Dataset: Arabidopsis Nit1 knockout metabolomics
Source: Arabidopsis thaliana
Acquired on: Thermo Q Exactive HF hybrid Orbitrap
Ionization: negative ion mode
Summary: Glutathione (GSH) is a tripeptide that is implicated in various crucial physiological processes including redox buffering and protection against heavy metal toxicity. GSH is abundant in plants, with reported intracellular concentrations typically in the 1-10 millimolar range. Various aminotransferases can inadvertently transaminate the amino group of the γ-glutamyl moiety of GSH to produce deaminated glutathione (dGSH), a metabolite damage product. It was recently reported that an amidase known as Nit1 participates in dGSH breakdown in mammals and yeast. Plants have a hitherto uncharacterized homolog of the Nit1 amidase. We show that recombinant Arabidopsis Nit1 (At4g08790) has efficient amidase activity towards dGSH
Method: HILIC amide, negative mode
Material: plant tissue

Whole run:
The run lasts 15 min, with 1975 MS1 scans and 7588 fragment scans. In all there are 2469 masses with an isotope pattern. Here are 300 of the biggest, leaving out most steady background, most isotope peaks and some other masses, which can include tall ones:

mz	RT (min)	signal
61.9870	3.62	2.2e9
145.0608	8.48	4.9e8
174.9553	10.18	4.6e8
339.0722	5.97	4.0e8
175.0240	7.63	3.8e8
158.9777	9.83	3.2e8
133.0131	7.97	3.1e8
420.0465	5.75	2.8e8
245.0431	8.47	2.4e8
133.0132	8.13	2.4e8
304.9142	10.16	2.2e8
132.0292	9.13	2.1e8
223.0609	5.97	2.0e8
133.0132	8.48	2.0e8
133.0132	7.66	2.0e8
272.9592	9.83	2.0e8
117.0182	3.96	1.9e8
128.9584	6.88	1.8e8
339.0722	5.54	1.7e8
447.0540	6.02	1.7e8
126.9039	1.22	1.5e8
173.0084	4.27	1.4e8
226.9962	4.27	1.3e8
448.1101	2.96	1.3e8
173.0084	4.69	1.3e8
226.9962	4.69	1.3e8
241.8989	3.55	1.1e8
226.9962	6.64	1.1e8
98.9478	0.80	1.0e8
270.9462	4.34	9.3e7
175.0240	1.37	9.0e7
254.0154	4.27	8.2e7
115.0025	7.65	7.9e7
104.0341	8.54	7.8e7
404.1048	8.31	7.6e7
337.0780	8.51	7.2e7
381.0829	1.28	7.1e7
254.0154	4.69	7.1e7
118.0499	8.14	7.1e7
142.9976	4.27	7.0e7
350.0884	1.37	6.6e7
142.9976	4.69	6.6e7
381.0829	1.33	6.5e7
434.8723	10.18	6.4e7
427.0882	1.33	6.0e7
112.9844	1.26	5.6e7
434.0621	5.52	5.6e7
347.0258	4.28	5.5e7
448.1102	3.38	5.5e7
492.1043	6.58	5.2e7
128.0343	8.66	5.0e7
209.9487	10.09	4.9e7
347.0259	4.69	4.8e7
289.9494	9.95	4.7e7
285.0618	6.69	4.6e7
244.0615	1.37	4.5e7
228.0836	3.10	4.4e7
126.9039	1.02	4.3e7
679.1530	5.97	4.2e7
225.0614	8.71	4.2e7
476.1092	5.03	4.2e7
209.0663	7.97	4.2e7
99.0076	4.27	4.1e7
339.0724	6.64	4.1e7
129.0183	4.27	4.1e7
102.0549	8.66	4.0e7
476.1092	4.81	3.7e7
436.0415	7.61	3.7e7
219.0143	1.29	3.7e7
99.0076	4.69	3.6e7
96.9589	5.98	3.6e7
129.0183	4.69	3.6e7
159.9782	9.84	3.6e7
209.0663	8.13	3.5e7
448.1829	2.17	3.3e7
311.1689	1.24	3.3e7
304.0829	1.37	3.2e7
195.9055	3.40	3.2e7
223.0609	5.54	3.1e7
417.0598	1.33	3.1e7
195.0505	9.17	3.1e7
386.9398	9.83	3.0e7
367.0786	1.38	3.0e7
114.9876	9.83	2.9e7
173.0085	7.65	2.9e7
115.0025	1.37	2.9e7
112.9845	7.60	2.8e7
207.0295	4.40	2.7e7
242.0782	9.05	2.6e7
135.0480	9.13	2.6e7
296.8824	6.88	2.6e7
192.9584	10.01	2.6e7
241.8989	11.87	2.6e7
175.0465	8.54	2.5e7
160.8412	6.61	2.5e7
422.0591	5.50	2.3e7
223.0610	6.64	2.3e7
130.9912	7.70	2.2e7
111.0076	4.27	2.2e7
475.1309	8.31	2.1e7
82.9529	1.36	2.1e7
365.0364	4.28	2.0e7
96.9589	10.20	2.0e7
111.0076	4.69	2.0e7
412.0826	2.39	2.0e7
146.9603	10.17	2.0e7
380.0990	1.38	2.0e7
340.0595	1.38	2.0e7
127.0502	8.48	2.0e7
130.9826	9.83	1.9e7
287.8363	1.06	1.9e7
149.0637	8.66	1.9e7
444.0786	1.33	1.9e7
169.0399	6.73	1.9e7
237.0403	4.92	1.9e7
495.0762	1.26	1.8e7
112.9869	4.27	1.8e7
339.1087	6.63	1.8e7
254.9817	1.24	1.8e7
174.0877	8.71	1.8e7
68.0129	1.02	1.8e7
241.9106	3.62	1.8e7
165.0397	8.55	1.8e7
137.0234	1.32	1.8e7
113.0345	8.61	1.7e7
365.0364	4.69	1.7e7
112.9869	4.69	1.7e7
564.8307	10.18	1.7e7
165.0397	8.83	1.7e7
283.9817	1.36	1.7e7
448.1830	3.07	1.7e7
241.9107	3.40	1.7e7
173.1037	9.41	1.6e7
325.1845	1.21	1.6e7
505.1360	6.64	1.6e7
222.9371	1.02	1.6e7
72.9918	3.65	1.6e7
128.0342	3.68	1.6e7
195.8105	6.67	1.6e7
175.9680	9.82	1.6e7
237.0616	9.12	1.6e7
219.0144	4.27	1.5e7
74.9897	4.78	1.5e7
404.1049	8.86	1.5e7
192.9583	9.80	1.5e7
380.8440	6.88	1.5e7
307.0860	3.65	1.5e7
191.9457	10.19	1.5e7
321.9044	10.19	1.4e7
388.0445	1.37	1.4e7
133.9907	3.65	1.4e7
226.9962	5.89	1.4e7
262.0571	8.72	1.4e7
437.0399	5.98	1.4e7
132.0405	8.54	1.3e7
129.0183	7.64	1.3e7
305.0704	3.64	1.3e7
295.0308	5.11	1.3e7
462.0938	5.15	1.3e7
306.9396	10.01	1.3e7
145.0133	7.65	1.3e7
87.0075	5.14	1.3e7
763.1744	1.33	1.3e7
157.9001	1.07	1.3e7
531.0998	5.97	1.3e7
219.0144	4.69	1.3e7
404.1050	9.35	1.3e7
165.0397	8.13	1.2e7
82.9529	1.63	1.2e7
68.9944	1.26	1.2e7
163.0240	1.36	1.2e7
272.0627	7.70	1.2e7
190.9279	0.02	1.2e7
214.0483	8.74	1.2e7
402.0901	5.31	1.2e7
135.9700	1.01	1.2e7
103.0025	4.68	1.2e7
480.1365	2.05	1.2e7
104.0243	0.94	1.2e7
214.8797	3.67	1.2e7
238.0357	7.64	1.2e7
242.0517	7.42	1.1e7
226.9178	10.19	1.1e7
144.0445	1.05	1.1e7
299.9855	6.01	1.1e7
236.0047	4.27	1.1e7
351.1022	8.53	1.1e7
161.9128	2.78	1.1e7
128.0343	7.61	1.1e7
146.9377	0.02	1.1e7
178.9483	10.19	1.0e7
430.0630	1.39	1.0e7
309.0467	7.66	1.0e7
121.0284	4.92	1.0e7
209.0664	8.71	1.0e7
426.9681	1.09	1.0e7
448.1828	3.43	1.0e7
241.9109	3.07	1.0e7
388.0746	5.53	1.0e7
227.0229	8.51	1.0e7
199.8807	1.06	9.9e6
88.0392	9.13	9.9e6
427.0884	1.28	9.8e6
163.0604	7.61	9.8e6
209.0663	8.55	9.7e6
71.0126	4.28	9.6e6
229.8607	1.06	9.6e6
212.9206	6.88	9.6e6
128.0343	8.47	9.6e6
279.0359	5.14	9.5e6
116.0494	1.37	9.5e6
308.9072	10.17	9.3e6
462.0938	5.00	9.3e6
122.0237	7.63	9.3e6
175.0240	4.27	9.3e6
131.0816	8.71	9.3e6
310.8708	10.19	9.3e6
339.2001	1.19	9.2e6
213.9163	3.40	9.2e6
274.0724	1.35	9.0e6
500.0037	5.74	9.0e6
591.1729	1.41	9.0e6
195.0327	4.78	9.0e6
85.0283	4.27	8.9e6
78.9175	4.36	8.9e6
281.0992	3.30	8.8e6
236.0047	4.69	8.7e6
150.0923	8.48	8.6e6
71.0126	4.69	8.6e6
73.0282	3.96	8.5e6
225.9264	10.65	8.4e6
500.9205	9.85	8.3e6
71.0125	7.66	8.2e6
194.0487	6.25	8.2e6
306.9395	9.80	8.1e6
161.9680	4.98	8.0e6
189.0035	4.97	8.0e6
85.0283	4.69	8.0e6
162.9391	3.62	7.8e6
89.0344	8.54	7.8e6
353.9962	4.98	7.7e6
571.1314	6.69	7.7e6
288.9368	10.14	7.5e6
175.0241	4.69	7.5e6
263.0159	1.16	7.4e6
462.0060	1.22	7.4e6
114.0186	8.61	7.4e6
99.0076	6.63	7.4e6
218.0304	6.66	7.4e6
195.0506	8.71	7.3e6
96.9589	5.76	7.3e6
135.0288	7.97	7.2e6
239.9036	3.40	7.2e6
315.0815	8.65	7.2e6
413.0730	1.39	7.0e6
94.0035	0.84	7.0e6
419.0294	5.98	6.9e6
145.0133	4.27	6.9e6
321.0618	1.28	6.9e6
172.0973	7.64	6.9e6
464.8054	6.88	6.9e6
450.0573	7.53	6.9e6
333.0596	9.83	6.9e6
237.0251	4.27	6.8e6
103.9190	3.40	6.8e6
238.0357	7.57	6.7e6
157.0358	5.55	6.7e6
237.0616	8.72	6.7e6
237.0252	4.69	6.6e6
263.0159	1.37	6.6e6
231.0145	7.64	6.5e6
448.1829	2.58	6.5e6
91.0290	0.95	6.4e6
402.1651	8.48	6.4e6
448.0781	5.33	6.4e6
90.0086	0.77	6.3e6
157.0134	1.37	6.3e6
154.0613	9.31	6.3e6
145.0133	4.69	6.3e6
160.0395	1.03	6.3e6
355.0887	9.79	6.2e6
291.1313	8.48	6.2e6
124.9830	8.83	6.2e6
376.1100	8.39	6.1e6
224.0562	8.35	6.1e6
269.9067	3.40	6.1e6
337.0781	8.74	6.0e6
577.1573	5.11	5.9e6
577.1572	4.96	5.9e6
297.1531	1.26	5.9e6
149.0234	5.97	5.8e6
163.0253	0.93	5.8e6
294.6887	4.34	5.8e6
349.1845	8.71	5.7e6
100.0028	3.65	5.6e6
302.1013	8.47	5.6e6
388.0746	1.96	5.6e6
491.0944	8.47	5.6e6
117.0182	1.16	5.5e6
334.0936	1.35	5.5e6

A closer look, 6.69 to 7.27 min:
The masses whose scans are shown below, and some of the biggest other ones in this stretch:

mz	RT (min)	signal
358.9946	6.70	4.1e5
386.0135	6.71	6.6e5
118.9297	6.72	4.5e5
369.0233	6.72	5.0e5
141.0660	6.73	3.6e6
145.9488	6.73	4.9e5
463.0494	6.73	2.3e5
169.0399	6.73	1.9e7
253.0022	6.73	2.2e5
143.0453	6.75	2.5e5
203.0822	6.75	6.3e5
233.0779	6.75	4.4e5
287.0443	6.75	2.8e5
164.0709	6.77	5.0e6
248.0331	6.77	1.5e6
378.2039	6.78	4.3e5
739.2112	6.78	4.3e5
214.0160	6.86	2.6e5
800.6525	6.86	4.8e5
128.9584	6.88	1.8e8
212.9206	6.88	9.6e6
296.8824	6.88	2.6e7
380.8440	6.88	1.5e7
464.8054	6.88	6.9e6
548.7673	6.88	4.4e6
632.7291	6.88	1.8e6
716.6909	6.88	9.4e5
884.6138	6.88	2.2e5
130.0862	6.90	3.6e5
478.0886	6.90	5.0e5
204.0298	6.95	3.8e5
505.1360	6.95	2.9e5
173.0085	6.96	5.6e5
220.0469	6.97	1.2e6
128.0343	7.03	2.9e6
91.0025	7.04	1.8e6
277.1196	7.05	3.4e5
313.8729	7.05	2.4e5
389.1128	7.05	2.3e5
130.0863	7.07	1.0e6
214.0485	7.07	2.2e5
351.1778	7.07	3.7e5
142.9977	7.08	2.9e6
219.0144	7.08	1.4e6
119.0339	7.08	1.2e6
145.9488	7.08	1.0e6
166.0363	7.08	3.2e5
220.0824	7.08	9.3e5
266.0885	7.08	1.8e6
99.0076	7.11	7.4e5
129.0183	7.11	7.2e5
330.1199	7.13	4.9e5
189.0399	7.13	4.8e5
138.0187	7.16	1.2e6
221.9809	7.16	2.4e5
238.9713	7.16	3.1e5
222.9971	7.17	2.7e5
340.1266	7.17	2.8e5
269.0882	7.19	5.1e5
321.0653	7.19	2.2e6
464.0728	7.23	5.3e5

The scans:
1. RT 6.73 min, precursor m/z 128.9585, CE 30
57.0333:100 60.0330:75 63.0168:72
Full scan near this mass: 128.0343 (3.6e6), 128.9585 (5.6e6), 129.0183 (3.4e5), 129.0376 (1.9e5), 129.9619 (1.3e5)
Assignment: Tentative composition C3HN2S2-.

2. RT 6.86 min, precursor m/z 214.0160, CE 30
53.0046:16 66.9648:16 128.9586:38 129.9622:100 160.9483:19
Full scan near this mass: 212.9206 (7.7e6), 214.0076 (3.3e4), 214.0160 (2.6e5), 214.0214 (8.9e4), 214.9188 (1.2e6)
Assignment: Reads as inorganic or metal-containing ion. Estimated probability 0.65. The spectrum may be mixed.

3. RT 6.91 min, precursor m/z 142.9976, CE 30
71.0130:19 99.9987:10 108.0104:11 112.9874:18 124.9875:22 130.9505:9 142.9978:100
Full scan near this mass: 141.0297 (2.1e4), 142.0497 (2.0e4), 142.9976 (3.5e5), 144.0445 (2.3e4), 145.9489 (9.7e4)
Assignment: The ion is C5H3O5-. Estimated probability 0.91.
Fragment ions:
- 71.0130 = C3H3O2- (C2O3 lost)
- 112.9874 = C4HO4- (CH2O lost)
- 142.9978 = C5H3O5- (precursor)

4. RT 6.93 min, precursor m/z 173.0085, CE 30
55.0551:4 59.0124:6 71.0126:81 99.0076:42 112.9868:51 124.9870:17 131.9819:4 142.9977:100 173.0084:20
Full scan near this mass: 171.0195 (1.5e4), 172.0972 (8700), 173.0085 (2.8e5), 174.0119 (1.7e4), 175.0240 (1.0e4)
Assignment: [M-H]- of Dehydroascorbic acid (C6H6O6); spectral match. O=C1OC(C(O)CO)C(=O)C1=O.
Fragment ions:
- 59.0124 = C2H3O2- acetate or sugar cross-ring ion
- 71.0126 = C3H3O2- (C3H2O4 lost)
- 99.0076 = C4H3O3- (C2H2O3 lost)
- 112.9868 = C4HO4- (*C1OC(=O)C(=O)C1=O)
- 142.9977 = C5H3O5- (CH2O lost)
- 173.0084 = C6H5O6- (precursor)

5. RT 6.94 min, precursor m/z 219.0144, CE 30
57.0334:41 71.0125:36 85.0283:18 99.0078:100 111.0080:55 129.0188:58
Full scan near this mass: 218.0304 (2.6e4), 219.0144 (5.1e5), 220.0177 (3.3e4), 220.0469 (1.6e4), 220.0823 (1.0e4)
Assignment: The ion is C7H7O8-. Estimated probability 0.99.
Fragment ions:
- 57.0334 = C3H5O- (C4H2O7 lost)
- 71.0125 = C3H3O2- (C4H4O6 lost)
- 85.0283 = C4H5O2- (C3H2O6 lost)
- 99.0078 = C4H3O3- (C3H4O5 lost)
- 111.0080 = C5H3O3- (C2H4O5 lost)
- 129.0188 = C5H5O4- (C2H2O4 lost)

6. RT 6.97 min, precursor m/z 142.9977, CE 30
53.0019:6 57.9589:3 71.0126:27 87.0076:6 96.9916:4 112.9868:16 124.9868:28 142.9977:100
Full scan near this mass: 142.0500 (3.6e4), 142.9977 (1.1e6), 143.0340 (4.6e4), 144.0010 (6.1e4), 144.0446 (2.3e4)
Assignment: The ion is C5H3O5-. Estimated probability 0.91.
Fragment ions:
- 53.0019 = C3HO- (C2H2O4 lost)
- 71.0126 = C3H3O2- (C2O3 lost)
- 87.0076 = C3H3O3- (C2O2 lost)
- 96.9916 = C4HO3- (CH2O2 lost)
- 112.9868 = C4HO4- (CH2O lost)
- 142.9977 = C5H3O5- (precursor)

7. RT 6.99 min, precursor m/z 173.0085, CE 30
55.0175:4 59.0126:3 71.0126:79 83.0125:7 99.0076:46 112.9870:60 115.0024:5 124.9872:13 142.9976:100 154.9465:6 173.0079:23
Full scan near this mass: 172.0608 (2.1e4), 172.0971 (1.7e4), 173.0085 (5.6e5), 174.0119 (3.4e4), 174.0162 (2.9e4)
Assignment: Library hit: Dehydroascorbic acid; C6H6O6; [M-H]-; O=C1OC(C(O)CO)C(=O)C1=O.
Fragment ions:
- 55.0175 = C3H3O- (C3H2O5 lost)
- 59.0126 = C2H3O2- acetate or sugar cross-ring ion
- 71.0126 = C3H3O2- (C3H2O4 lost)
- 83.0125 = C4H3O2- (C2H2O4 lost)
- 99.0076 = C4H3O3- (C2H2O3 lost)
- 112.9870 = C4HO4- (*C1OC(=O)C(=O)C1=O)
- 115.0024 = C4H3O4- (C2H2O2 lost)
- 142.9976 = C5H3O5- (CH2O lost)
- 173.0079 = C6H5O6- (precursor)

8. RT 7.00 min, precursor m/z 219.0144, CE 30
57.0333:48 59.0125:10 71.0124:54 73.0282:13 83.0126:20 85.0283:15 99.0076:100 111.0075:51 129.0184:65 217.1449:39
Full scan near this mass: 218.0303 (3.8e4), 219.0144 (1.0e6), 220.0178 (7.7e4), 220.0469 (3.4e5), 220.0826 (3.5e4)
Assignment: The ion is C7H7O8-. Estimated probability 0.99.
Fragment ions:
- 57.0333 = C3H5O- (C4H2O7 lost)
- 59.0125 = C2H3O2- (C5H4O6 lost)
- 71.0124 = C3H3O2- (C4H4O6 lost)
- 73.0282 = C3H5O2- (C4H2O6 lost)
- 83.0126 = C4H3O2- (C3H4O6 lost)
- 85.0283 = C4H5O2- (C3H2O6 lost)
- 99.0076 = C4H3O3- (C3H4O5 lost)
- 111.0075 = C5H3O3- (C2H4O5 lost)
- 129.0184 = C5H5O4- (C2H2O4 lost)

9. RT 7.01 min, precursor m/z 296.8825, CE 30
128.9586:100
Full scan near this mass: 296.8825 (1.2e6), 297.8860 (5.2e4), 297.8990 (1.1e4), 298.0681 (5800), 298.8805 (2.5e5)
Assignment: Reads as inorganic or metal-containing ion. Estimated probability 0.65.

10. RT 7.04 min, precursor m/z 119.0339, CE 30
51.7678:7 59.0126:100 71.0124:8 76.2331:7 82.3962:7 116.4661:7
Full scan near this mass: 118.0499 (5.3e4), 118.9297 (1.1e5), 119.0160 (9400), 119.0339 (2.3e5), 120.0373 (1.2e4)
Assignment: The ion is C4H7O4-. Estimated probability 0.92.
Fragment ions:
- 59.0126 = C2H3O2- (C2H4O2 lost)
- 71.0124 = C3H3O2- (CH4O2 lost)

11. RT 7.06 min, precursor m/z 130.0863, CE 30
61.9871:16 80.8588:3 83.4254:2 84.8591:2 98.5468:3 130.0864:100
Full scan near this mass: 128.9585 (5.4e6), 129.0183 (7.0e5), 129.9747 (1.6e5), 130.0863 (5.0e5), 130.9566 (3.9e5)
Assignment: The ion is C6H12NO2-. This scan alone may not settle the call.

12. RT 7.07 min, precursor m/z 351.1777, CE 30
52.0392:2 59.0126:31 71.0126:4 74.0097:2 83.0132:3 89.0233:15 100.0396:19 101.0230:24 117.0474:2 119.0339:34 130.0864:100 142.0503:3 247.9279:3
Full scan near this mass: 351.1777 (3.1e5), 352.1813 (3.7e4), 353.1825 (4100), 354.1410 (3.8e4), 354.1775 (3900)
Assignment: Tentative composition C14H27N2O8-. Estimated probability 0.52.
Fragment ions:
- 59.0126 = C2H3O2-
- 71.0126 = C3H3O2-
- 89.0233 = C3H5O3-
- 100.0396 = C4H6NO2-
- 101.0230 = C4H5O3-
- 119.0339 = C4H7O4-
- 130.0864 = C6H12NO2-

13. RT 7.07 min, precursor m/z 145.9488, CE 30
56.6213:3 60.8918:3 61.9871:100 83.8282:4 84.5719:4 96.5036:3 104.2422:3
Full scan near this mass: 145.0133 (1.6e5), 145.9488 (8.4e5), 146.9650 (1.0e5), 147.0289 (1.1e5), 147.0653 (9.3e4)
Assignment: Reads as inorganic or metal-containing ion. This scan alone may not settle the call. Estimated probability 0.66.

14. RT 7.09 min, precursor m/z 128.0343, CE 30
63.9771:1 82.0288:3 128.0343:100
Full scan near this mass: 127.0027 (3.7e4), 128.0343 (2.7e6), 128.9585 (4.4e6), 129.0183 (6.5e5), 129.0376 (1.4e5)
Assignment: Tentative composition C5H6NO3-. This scan alone may not settle the call. Estimated probability 0.89.
Fragment ions:
- 82.0288 = C4H4NO- (CH2O2 lost)
- 128.0343 = C5H6NO3- (precursor)

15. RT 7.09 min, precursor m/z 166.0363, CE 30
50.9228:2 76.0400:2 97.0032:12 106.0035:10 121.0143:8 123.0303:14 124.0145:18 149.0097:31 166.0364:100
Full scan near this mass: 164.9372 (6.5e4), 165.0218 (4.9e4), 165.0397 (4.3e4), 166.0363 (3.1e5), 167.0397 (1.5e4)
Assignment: Ion C5H4N5O2-, likely [M-H]- of C5H5N5O2; structure open. Estimated probability 0.88.
Ranked candidates for C5H5N5O2 [M-H]-:
- 8-Hydroxy-guanine, Nc1nc(=O)c2[nH]c(=O)[nH]c2[nH]1 0.29
- 2,8-Dihydroxyadenine, Nc1nc(O)nc2nc(O)[nH]c12 0.12
- 7-Hydroxyguanine, Nc1nc(=O)c2c(ncn2O)[nH]1 0.07
- none of these 0.52
Fragment ions:
- 97.0032 = C3HN2O2- (C2H3N3 lost)
- 106.0035 = C4N3O- (CH4N2O lost)
- 121.0143 = C4HN4O- (CH3NO lost)
- 123.0303 = C4H3N4O- (HNCO lost)
- 124.0145 = C4H2N3O2- (CH2N2 lost)
- 166.0364 = C5H4N5O2- (precursor)

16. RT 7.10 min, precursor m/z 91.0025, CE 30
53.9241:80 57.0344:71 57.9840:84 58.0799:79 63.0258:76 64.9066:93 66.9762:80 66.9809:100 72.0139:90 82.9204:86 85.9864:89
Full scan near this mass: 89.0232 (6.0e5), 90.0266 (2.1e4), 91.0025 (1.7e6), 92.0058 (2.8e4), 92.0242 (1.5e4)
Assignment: Reads as inorganic or metal-containing ion. Estimated probability 0.65.

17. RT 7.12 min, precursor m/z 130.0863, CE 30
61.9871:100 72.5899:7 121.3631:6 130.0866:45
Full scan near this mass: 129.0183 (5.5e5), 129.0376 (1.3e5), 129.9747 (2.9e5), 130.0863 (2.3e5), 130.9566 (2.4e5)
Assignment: The ion is C6H12NO2-. This scan alone may not settle the call. Some main peaks are unassigned, so the spectrum may be mixed. The spectrum may be mixed.

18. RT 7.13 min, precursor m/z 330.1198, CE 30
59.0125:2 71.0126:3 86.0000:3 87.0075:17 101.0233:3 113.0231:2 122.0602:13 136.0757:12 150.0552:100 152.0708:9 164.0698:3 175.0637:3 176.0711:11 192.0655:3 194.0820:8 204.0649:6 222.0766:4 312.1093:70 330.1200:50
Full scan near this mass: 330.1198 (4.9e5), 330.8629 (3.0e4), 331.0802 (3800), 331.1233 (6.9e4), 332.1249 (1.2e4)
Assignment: Neutral losses: C6H12O6 to 150.0552. No confident formula. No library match.

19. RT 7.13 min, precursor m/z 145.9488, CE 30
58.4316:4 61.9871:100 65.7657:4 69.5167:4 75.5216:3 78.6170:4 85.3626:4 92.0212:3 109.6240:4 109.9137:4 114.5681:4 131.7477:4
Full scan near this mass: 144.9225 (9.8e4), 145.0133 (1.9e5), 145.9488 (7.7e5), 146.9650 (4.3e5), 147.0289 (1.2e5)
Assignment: Reads as inorganic or metal-containing ion. This scan alone may not settle the call. Estimated probability 0.69.

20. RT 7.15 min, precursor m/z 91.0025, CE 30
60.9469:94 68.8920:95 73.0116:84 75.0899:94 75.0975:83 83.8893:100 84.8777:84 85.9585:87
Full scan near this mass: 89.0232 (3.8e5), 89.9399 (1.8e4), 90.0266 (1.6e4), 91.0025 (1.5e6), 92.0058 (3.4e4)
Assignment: Reads as inorganic or metal-containing ion. Estimated probability 0.65.

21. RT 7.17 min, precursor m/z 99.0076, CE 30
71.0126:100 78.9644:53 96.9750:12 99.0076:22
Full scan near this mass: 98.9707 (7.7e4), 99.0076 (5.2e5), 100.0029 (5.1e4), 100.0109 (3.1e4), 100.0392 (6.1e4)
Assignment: Ion C4H3O3-, likely [M-H]- of C4H4O3; structure open. Estimated probability 0.73.
Ranked candidates for C4H4O3 [M-H]-:
- Succinic anhydride, O=C1CCC(=O)O1 0.18
- 2-hydroxyfuran-3-one, O=C1C=COC1O 0.03
- none of these 0.79
Fragment ions:
- 71.0126 = C3H3O2- (CO lost)
- 99.0076 = C4H3O3- (precursor)

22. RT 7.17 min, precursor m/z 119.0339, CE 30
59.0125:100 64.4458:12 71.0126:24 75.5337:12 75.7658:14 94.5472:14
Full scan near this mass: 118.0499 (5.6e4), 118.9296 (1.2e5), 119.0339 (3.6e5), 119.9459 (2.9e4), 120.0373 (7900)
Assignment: The ion is C4H7O4-. Estimated probability 0.92.
Fragment ions:
- 59.0125 = C2H3O2- (C2H4O2 lost)
- 71.0126 = C3H3O2- (CH4O2 lost)

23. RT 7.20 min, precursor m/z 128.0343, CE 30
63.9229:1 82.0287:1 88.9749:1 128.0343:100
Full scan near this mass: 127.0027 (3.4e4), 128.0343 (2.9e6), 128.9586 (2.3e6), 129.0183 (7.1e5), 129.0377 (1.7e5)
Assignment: The ion is C5H6NO3-. This scan alone may not settle the call.

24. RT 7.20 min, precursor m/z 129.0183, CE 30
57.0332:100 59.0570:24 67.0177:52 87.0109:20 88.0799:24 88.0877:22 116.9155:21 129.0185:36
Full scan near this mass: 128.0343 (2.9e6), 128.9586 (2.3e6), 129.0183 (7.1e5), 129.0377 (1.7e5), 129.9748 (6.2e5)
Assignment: The ion is C5H5O4-. This scan alone may not settle the call. Estimated probability 0.97. The spectrum may be mixed.
Fragment ions:
- 57.0332 = C3H5O- (C2O3 lost)
- 67.0177 = C4H3O- (CH2O3 lost)
- 129.0185 = C5H5O4- (precursor)

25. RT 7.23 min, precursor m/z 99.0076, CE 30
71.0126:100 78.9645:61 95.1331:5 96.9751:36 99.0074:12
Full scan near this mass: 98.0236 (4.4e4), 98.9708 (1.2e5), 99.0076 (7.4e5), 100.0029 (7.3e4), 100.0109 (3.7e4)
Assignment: Ion C4H3O3-, likely [M-H]- of C4H4O3; structure open. Estimated probability 0.73.
Ranked candidates for C4H4O3 [M-H]-:
- Succinic anhydride, O=C1CCC(=O)O1 0.18
- 2-hydroxyfuran-3-one, O=C1C=COC1O 0.03
- none of these 0.79
Fragment ions:
- 71.0126 = C3H3O2- (CO lost)
- 99.0074 = C4H3O3- (precursor)

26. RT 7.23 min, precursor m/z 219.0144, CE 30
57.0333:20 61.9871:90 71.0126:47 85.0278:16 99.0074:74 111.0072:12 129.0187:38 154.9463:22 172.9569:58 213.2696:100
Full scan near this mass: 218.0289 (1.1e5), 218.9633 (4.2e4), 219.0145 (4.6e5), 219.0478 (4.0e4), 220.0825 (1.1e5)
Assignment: The ion is C7H7O8-. Some main peaks are unassigned, so the spectrum may be mixed.

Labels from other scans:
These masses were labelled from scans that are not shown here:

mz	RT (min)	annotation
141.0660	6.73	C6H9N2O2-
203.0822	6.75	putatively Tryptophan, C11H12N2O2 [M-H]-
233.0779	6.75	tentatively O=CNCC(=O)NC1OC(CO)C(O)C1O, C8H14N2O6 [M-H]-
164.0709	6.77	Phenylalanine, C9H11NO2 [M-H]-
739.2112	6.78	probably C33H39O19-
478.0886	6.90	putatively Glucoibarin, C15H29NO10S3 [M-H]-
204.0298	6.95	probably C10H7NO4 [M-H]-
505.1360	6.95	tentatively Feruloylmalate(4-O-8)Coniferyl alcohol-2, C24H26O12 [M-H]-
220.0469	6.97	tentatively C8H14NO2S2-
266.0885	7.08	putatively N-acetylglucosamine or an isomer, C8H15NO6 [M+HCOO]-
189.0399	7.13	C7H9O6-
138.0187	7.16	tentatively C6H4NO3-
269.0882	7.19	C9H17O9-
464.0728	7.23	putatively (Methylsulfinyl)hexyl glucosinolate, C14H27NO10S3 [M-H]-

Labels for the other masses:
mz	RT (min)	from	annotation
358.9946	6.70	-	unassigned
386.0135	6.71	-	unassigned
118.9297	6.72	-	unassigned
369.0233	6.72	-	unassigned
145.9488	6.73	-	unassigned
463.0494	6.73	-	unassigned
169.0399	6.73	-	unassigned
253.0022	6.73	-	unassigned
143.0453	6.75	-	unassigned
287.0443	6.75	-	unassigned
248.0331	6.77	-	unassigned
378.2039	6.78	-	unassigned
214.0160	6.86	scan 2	probably an inorganic or metal-containing ion
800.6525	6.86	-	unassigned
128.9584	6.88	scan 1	tentatively C3HN2S2-
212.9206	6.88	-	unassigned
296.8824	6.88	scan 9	probably an inorganic or metal-containing ion
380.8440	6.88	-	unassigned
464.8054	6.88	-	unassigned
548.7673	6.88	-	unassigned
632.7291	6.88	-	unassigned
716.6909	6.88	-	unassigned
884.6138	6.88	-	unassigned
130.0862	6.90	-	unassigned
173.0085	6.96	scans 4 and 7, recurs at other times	putatively Dehydroascorbic acid, C6H6O6 [M-H]- (perhaps background, or a peak's tail)
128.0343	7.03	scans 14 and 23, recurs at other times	tentatively C5H6NO3- (perhaps background, or a peak's tail)
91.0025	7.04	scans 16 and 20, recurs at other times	probably an inorganic or metal-containing ion (perhaps background, or a peak's tail)
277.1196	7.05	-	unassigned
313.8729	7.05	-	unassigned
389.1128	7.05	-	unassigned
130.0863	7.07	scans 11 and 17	probably C6H12NO2-
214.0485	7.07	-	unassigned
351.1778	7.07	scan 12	tentatively C14H27N2O8-
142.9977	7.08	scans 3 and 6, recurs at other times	C5H3O5- (perhaps background, or a peak's tail)
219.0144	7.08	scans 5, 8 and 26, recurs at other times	C7H7O8- (perhaps background, or a peak's tail)
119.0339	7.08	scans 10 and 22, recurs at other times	C4H7O4- (perhaps background, or a peak's tail)
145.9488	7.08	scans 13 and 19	probably an inorganic or metal-containing ion
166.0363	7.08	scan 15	probably C5H5N5O2 [M-H]-
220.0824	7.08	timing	probably [M-H]- of the molecule that gives 266.0885 (putatively N-acetylglucosamine or an isomer)
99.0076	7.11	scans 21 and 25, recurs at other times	probably C4H4O3 [M-H]- (perhaps background, or a peak's tail)
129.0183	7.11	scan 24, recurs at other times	probably C5H5O4- (the spectrum may be mixed) (perhaps background, or a peak's tail)
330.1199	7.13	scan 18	unassigned
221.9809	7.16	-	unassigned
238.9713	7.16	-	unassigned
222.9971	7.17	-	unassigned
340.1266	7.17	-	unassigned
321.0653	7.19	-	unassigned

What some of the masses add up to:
- At 7.08 min, 2 masses probably come from one molecule, putatively N-acetylglucosamine or an isomer (C8H15NO6): 266.0885 [M+HCOO]- and 220.0824 [M-H]-.